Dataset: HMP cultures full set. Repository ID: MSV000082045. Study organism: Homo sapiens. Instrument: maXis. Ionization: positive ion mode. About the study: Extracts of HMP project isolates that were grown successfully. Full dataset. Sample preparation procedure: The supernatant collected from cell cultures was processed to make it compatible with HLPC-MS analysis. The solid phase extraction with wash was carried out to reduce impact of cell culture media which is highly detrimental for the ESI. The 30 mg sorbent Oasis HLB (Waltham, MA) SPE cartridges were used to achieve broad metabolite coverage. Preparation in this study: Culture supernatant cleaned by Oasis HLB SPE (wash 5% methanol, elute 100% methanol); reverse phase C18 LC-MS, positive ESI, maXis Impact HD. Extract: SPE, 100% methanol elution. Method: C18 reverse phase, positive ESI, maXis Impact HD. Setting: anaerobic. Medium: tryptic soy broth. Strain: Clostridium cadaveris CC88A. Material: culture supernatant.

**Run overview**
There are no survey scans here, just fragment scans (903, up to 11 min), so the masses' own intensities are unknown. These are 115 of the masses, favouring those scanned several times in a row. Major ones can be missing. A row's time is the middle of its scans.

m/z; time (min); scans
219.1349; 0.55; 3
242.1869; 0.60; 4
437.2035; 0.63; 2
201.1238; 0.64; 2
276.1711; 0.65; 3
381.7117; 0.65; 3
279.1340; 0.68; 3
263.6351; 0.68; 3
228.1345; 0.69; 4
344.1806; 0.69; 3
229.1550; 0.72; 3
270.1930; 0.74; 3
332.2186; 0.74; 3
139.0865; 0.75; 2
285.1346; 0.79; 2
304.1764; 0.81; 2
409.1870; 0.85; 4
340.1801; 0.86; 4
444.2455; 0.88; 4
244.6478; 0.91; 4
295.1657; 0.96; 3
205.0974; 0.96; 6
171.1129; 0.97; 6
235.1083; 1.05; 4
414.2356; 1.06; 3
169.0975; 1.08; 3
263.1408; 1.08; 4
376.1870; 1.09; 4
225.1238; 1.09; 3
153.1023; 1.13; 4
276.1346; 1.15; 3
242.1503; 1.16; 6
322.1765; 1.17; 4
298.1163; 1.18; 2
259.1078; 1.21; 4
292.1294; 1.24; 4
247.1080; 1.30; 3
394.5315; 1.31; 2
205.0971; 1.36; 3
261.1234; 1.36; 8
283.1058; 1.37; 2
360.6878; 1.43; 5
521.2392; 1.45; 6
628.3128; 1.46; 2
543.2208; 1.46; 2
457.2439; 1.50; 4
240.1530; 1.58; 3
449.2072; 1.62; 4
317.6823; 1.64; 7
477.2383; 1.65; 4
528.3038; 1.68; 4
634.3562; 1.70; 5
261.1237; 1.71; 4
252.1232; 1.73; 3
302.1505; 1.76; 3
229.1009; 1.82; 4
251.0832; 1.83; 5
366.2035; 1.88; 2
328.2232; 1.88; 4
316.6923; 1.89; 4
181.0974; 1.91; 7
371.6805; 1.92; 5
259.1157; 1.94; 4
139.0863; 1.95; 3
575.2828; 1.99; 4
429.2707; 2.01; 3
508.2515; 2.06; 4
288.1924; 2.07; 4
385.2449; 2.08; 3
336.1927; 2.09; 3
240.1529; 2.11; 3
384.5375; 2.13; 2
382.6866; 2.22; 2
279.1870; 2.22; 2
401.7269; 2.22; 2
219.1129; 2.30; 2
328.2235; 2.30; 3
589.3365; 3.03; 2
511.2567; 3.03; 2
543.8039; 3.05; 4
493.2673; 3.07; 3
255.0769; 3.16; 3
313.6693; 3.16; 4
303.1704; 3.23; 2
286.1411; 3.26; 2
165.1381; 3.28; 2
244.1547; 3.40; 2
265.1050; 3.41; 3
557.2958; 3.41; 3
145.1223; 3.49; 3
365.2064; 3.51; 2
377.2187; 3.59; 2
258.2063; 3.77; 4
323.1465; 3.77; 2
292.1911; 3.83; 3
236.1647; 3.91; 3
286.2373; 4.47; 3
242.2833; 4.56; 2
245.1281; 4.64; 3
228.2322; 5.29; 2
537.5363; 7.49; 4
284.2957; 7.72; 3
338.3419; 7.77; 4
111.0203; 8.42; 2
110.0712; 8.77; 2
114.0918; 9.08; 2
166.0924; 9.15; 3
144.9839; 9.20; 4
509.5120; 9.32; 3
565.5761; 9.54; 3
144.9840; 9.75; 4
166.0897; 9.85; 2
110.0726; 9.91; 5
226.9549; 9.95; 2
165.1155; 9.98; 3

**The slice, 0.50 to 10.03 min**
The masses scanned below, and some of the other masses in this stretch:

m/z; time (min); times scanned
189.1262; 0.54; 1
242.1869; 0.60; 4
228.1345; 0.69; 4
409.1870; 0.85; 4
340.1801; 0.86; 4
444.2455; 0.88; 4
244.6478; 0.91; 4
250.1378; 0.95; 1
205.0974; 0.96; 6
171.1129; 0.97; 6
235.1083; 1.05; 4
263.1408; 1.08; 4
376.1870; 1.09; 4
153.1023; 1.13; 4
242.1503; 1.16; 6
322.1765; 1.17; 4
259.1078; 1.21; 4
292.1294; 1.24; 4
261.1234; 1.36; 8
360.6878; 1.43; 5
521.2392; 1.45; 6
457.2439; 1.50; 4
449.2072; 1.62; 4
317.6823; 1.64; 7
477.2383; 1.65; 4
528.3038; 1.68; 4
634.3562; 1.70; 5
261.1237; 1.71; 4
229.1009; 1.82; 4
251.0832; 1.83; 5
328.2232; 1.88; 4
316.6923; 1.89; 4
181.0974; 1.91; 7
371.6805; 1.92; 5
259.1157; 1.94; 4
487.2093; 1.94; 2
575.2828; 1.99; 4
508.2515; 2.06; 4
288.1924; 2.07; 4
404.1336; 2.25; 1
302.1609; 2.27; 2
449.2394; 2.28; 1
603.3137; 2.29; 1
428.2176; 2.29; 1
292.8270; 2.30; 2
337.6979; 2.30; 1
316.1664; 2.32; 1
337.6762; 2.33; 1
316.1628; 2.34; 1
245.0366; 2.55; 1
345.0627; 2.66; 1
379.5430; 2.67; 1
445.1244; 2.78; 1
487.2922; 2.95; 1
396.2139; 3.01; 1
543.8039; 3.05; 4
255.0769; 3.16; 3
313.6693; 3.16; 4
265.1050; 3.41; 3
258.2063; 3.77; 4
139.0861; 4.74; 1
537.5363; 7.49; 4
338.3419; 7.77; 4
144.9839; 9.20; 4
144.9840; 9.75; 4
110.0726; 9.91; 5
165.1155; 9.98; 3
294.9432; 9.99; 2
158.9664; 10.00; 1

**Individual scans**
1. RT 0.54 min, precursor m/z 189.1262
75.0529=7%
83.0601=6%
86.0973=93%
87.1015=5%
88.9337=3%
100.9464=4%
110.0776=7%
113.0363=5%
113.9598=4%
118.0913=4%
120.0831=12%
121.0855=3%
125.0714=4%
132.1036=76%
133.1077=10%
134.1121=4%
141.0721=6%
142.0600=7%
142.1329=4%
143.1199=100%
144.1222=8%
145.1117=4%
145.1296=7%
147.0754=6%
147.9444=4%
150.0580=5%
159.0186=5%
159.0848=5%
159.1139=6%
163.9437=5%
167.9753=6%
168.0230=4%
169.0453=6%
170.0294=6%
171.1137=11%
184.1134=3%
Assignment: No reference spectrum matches. No formula scored well. Mass differences fit CH2O2 to 143.1199. Small ions: 86.0973 C5H12N+.

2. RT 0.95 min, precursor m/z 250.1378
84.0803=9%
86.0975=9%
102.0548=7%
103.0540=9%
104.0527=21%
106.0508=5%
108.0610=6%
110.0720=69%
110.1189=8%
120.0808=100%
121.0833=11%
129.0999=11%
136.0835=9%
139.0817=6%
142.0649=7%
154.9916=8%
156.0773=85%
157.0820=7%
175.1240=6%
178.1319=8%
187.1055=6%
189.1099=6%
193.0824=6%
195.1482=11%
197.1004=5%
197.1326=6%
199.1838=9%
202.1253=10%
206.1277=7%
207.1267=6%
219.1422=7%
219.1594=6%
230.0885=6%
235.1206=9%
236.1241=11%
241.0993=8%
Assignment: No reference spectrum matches. No formula scored well. Small ions: 120.0808 C8H10N+, 103.0540 C8H7+, 102.0548 C4H8NO2+, 84.0803 C5H10N+.

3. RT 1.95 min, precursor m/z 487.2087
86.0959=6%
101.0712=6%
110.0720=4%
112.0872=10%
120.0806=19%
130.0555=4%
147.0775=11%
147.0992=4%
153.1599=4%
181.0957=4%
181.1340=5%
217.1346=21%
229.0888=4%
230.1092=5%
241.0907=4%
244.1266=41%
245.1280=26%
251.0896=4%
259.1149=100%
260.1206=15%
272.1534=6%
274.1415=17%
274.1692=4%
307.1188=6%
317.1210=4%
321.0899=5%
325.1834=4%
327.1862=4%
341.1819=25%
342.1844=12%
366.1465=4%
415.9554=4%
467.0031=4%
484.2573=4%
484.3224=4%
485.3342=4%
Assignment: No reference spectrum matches. No formula scored well. Small ions: 120.0806 C8H10N+, 101.0712 C4H9N2O+, 86.0959 C5H12N+.

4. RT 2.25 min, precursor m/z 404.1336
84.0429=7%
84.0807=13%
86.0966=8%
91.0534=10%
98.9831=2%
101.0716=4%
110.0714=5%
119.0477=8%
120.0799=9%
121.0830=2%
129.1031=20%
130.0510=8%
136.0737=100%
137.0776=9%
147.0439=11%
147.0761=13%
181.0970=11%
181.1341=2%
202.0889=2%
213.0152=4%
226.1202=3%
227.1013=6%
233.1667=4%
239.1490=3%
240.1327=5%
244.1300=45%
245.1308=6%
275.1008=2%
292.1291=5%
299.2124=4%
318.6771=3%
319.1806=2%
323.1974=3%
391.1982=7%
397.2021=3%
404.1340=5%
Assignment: Ion C14H23N5O7P+, likely [M+H]+ of C14H22N5O7P; structure open. Likely class: Purine nucleotides. A better scan would help confirm this.
Peak assignments: 404.1340 = C14H23N5O7P+ (precursor); 240.1327 = C11H18N3O3+; 227.1013 = C10H15N2O4+; 147.0761 = C5H11N2O3+; 147.0439 = C9H7O2+; 120.0799 = C8H10N+; 101.0716 = C4H9N2O+; 91.0534 = C7H7+; 86.0966 = C5H12N+; 84.0807 = C5H10N+

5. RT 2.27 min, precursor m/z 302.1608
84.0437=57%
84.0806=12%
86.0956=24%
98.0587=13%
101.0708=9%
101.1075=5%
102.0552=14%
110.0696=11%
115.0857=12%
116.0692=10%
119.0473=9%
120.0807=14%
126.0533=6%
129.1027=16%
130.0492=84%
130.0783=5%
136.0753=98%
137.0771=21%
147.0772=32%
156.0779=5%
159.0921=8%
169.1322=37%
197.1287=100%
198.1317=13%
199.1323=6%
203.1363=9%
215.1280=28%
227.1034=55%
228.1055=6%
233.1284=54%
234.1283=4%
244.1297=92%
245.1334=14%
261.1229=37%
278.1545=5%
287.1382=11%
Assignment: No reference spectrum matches. Tentative formulas, best first: C15H20N5O2+, score 0.24. Small ions: 130.0492 C5H8NO3+, 129.1027 C6H13N2O+, 120.0807 C8H10N+, 116.0692 C5H10NO2+, 115.0857 C5H11N2O+, 102.0552 C4H8NO2+, 101.0708 C4H9N2O+, 86.0956 C5H12N+, 84.0806 C5H10N+, 84.0437 C4H6NO+.

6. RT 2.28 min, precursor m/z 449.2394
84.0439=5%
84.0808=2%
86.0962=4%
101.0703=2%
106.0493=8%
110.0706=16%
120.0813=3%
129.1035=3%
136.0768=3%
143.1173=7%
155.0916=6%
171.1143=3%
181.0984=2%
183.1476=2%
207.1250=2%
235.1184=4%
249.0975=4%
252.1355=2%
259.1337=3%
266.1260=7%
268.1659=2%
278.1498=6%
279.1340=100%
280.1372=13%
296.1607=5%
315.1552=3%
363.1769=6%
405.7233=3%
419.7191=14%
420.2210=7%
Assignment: Ion C22H33N4O6+, likely [M+H]+ of C22H32N4O6; structure open.
Peak assignments: 363.1769 = C20H27O6+; 279.1340 = C14H19N2O4+; 278.1498 = C14H20N3O3+; 155.0916 = C6H11N4O+; 143.1173 = C7H15N2O+; 110.0706 = C5H8N3+; 106.0493 = C3H8NO3+; 84.0439 = C4H6NO+

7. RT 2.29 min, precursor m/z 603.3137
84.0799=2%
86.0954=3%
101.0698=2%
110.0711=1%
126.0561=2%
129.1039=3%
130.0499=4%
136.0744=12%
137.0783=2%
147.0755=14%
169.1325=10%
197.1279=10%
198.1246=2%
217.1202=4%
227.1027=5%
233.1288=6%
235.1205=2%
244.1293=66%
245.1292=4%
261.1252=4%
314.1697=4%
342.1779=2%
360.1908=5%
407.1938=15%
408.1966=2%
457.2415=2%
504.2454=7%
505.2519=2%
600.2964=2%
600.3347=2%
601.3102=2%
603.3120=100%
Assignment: [M+H]+ of C29H42N6O8; probably CC(C)C(N)C(=O)N1CCCC1C(=O)NC(Cc1ccc(O)cc1)C(=O)N1CCCC1C(=O)NC(CCC(N)=O)C(=O)O or a near isomer. Likely class: Polypeptides.
Peak assignments: 504.2454 = C24H34N5O7+; 360.1908 = C19H26N3O4+; 314.1697 = C14H24N3O5+; 261.1252 = C19H17O+; 245.1292 = C14H17N2O2+; 244.1293 = C10H18N3O4+; 233.1288 = C13H17N2O2+; 197.1279 = C10H17N2O2+; 169.1325 = C9H17N2O+; 147.0755 = C5H11N2O3+; 136.0744 = C8H10NO+; 130.0499 = C5H8NO3+; 86.0954 = C5H12N+

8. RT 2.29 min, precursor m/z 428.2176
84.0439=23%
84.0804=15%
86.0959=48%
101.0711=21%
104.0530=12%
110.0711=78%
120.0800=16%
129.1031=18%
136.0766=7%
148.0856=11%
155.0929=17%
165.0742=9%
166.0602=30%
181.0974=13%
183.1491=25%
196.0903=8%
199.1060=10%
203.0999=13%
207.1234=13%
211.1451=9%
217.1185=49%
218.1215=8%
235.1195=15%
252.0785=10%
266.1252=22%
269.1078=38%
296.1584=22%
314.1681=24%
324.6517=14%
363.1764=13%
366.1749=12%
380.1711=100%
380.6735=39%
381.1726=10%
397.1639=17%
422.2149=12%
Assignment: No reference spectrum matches. Tentative formulas, best first: C23H30N3O5+, score 0.22. Small ions: 120.0800 C8H10N+, 101.0711 C4H9N2O+, 86.0959 C5H12N+, 84.0804 C5H10N+, 84.0439 C4H6NO+.

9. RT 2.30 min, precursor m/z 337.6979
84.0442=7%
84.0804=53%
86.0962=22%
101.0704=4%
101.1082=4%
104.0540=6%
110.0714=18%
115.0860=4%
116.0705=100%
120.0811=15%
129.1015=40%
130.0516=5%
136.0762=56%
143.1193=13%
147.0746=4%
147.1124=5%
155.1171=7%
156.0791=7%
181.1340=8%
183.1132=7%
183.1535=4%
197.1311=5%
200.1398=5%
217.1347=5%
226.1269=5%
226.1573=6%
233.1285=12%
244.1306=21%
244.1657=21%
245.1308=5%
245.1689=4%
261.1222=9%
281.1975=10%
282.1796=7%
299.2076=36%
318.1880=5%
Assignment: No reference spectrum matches. No formula scored well. Small ions: 136.0762 C8H10NO+, 120.0811 C8H10N+, 116.0705 C5H10NO2+, 86.0962 C5H12N+, 84.0804 C5H10N+, 84.0442 C4H6NO+.

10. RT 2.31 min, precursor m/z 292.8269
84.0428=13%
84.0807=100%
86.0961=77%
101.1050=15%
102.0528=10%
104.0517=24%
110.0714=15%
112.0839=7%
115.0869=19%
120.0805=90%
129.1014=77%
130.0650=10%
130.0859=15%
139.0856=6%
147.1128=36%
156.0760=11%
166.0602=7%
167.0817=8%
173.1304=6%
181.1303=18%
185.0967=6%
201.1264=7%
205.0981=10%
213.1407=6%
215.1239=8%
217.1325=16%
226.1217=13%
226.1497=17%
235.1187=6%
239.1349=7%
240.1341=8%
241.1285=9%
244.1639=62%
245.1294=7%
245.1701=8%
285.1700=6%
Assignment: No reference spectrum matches. No formula scored well. Small ions: 86.0961 C5H12N+, 84.0807 C5H10N+.

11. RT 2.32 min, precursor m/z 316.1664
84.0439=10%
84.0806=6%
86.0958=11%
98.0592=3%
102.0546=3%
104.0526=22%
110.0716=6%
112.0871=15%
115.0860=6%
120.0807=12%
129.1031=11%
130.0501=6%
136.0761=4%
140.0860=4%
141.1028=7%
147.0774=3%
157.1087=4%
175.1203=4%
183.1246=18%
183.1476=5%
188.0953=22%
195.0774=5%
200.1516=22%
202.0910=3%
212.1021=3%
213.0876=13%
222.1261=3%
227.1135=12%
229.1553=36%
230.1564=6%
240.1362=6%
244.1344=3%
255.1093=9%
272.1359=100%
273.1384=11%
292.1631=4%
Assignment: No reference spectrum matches. No formula scored well. Small ions: 141.1028 C7H13N2O+, 130.0501 C5H8NO3+, 120.0807 C8H10N+, 115.0860 C5H11N2O+, 86.0958 C5H12N+, 84.0806 C5H10N+, 84.0439 C4H6NO+.

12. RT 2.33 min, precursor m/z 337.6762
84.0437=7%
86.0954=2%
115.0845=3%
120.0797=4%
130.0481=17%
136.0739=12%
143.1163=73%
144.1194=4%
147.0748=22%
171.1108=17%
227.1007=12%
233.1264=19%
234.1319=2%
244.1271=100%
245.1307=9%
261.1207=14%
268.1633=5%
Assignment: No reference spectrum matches. No formula scored well. Small ions: 84.0437 C4H6NO+.

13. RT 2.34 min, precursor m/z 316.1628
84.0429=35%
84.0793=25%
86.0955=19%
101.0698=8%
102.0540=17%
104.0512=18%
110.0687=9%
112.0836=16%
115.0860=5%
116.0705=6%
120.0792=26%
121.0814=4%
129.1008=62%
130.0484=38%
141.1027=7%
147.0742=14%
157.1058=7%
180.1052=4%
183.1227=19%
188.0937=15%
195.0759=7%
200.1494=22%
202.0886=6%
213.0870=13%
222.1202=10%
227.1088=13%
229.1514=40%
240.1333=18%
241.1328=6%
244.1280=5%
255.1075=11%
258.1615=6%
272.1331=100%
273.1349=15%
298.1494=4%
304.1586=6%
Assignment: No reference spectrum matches. Tentative formulas, best first: C12H22N5O5+, score 0.26. Small ions: 141.1027 C7H13N2O+, 116.0705 C5H10NO2+, 115.0860 C5H11N2O+, 102.0540 C4H8NO2+, 101.0698 C4H9N2O+, 86.0955 C5H12N+, 84.0793 C5H10N+.

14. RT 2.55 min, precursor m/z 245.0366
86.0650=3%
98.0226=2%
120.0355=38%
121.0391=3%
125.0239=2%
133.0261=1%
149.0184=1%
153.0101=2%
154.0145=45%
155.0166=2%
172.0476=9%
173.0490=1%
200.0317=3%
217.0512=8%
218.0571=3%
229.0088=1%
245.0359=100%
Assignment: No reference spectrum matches. Tentative formulas, best first: C12H9N2O2S+, score 0.11; C7H14KN2O3S+, score 0.09.

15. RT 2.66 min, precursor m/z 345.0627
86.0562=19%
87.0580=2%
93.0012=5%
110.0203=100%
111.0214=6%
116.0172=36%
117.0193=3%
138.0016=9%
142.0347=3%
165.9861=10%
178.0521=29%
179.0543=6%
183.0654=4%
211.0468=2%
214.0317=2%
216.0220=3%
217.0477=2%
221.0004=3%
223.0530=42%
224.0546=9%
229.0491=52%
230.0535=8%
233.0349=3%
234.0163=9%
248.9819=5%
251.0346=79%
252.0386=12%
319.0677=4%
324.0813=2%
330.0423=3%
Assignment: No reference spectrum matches. Tentative formulas, best first: C13H12F3N4O2S+, score 0.17.

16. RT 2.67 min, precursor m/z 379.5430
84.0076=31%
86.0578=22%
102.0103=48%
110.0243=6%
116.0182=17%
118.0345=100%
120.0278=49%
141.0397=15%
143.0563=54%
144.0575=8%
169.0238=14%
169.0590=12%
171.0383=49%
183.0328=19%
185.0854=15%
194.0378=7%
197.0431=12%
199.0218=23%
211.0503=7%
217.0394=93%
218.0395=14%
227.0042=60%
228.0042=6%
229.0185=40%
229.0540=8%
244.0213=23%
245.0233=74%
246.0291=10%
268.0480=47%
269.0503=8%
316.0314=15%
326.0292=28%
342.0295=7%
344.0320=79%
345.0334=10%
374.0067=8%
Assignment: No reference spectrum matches. No formula scored well. Small ions: 171.0383 C6H7N2O4+, 110.0243 C5H4NO2+, 84.0076 C3H2NO2+.

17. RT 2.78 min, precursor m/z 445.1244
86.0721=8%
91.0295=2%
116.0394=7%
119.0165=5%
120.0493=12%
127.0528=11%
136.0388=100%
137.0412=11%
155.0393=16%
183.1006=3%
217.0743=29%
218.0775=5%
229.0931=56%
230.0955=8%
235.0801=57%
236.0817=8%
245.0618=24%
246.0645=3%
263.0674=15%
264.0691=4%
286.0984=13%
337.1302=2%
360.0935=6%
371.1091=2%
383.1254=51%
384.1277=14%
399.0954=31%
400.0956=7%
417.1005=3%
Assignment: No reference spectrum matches. Tentative formulas, best first: C22H25N2O4S2+, score 0.12.

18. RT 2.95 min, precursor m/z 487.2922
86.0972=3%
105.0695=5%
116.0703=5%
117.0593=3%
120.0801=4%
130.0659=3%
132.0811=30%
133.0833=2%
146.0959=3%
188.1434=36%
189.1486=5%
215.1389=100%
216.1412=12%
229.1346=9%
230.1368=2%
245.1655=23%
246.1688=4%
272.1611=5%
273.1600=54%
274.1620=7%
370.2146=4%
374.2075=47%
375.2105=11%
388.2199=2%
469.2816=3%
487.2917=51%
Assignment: Ion C26H39N4O5+, likely [M+H]+ of C26H38N4O5; structure open.
Peak assignments: 487.2917 = C26H39N4O5+ (precursor); 273.1600 = C16H21N2O2+; 245.1655 = C15H21N2O+; 215.1389 = C10H19N2O3+; 188.1434 = C13H18N+; 132.0811 = C9H10N+; 120.0801 = C8H10N+; 116.0703 = C5H10NO2+; 105.0695 = C8H9+

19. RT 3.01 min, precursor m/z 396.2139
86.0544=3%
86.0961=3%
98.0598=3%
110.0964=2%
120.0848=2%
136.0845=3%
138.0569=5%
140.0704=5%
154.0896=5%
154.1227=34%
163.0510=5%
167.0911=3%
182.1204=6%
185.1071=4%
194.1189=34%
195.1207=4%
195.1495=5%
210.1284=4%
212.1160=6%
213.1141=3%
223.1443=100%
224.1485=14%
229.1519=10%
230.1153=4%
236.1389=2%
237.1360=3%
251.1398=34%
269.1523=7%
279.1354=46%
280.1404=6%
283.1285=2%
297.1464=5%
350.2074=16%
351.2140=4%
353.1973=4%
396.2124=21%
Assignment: Ion C19H30N3O6+, likely [M+H]+ of C19H29N3O6; structure open. Likely class: Carboxylic acids and derivatives.
Peak assignments: 396.2124 = C19H30N3O6+ (precursor); 350.2074 = C18H28N3O4+; 279.1354 = C17H17N3O+•; 269.1523 = C18H21O2+; 229.1519 = C11H21N2O3+; 223.1443 = C12H19N2O2+; 212.1160 = C13H14N3+; 195.1495 = C11H19N2O+; 154.1227 = C9H16NO+; 140.0704 = C7H10NO2+

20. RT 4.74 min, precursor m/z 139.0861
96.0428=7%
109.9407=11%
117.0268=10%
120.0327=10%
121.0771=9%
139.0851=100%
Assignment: Ion formula C7H11N2O+; adduct and structure open. A better scan would help confirm this.

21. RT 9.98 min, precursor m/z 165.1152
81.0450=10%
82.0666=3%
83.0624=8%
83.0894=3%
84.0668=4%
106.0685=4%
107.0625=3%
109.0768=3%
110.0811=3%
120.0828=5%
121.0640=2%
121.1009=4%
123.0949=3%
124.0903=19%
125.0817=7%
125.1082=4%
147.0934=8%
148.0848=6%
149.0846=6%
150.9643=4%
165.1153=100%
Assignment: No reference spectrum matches. No formula scored well. Small ions: 121.1009 C9H13+, 109.0768 C6H9N2+, 81.0450 C4H5N2+.

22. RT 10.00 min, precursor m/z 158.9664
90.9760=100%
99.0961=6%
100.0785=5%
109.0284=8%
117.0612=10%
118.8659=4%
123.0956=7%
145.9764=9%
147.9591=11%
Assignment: Reads as salt cluster ion. A better scan would help confirm this.

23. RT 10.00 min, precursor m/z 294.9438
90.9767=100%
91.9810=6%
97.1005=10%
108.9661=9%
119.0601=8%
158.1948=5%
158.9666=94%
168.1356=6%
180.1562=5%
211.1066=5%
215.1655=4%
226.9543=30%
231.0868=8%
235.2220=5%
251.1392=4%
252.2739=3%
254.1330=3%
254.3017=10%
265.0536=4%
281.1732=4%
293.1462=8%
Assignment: Reads as inorganic or metal-containing ion.

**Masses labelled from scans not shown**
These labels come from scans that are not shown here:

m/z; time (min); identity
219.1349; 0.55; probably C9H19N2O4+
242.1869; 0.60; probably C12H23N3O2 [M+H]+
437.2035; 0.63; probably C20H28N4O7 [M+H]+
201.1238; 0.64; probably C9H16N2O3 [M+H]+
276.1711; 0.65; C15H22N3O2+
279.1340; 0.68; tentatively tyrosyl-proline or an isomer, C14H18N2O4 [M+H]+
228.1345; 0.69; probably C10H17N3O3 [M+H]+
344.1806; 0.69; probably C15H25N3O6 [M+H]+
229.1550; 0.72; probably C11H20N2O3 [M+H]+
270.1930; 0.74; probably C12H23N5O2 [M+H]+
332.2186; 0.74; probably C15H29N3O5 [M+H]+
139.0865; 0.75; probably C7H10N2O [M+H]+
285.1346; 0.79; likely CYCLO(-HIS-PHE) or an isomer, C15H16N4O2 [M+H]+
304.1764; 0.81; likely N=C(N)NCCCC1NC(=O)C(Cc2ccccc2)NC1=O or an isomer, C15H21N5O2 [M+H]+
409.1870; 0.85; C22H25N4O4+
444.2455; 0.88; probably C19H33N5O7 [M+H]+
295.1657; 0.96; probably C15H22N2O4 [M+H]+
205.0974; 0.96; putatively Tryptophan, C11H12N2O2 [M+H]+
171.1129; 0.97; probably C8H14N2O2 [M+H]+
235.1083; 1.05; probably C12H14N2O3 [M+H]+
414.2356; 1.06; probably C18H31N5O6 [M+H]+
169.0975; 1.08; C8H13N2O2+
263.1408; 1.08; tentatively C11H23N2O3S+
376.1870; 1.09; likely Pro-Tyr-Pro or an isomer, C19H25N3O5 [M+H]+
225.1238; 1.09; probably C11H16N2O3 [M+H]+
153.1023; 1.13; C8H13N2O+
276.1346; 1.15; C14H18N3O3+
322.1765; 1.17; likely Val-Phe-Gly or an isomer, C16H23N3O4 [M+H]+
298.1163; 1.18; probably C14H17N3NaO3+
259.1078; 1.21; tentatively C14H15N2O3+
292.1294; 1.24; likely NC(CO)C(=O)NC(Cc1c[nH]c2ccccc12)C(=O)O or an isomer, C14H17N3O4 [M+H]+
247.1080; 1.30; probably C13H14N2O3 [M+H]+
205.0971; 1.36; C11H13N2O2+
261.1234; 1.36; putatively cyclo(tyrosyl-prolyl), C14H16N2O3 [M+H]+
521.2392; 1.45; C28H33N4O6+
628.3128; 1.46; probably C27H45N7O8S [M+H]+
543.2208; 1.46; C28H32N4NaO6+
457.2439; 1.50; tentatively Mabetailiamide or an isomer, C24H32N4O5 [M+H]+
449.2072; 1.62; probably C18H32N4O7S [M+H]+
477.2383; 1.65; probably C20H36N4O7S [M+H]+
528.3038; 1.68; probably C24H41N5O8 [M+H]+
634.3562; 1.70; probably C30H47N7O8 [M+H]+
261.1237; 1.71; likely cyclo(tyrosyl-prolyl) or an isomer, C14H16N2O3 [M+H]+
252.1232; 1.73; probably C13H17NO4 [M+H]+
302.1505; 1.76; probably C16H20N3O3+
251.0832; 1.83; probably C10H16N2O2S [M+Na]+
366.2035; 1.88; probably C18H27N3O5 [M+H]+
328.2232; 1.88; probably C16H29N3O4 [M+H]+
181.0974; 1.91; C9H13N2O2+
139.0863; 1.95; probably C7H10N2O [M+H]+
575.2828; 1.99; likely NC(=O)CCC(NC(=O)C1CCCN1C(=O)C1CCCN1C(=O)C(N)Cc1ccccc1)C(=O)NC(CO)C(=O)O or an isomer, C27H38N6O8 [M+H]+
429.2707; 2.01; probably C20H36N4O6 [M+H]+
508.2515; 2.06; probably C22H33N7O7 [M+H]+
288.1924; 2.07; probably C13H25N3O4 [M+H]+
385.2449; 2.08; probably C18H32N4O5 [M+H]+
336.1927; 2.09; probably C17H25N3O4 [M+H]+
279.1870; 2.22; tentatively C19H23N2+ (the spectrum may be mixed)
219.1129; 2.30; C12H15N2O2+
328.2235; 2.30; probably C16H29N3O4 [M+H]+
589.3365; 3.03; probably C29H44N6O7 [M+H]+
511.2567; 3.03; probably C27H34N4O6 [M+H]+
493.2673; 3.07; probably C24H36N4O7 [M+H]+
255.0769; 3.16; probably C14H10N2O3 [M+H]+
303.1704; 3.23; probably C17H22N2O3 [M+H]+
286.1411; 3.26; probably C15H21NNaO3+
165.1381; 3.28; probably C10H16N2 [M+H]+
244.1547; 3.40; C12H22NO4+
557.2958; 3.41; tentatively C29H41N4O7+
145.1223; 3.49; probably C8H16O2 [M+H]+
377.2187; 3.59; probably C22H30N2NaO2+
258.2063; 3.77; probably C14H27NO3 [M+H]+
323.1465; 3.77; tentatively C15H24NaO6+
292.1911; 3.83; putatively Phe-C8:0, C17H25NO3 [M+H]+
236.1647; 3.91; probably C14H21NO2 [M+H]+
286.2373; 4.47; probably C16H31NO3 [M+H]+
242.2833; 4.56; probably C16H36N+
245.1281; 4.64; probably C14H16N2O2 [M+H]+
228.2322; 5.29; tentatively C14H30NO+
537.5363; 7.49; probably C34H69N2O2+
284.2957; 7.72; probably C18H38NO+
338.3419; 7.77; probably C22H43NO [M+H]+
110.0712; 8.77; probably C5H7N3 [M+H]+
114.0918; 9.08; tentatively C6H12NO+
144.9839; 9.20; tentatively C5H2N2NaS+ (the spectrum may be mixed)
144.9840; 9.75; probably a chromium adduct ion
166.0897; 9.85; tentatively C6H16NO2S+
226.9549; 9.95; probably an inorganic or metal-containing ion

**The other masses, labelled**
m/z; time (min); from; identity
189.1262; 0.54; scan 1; unassigned
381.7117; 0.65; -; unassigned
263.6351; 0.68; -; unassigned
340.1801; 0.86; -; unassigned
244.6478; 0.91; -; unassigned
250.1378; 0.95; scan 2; unassigned
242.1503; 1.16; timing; probably [M+NH4]+ of the molecule that gives 225.1238 (C11H16N2O3)
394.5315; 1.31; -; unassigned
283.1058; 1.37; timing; probably [M+Na]+ of the molecule that gives 261.1234 (putatively cyclo(tyrosyl-prolyl))
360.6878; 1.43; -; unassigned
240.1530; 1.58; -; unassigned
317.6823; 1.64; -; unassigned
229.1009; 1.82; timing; probably [M+H]+ of the molecule that gives 251.0832 (C10H16N2O2S)
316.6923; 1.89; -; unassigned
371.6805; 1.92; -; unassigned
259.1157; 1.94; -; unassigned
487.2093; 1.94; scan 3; unassigned
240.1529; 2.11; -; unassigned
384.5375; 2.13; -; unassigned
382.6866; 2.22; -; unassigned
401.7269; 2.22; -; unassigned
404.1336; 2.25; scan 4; probably C14H22N5O7P [M+H]+
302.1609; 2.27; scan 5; unassigned
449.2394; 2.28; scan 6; probably C22H32N4O6 [M+H]+
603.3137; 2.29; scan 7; likely CC(C)C(N)C(=O)N1CCCC1C(=O)NC(Cc1ccc(O)cc1)C(=O)N1CCCC1C(=O)NC(CCC(N)=O)C(=O)O or an isomer, C29H42N6O8 [M+H]+
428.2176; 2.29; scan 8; unassigned
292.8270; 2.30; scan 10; unassigned
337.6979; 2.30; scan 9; unassigned
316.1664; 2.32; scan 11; unassigned
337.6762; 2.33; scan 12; unassigned
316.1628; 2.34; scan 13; unassigned
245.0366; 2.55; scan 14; unassigned
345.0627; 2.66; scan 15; unassigned
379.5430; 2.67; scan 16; unassigned
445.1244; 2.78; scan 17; unassigned
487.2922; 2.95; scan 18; probably C26H38N4O5 [M+H]+
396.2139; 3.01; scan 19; probably C19H29N3O6 [M+H]+
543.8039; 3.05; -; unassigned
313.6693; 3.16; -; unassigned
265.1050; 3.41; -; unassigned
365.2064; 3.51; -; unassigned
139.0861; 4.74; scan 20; probably C7H11N2O+
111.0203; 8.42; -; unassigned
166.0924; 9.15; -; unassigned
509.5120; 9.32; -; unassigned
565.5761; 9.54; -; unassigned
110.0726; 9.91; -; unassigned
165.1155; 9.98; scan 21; unassigned
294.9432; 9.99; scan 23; probably an inorganic or metal-containing ion
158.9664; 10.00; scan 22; probably a salt cluster ion

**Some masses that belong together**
- At 1.09 min, 2 masses probably come from one molecule, C11H16N2O3: 225.1238 [M+H]+ and 242.1503 [M+NH4]+.
- At 1.36 min, 2 masses probably come from one molecule, putatively cyclo(tyrosyl-prolyl) (C14H16N2O3): 261.1234 [M+H]+ and 283.1058 [M+Na]+.
- At 1.83 min, 2 masses probably come from one molecule, C10H16N2O2S: 251.0832 [M+Na]+ and 229.1009 [M+H]+.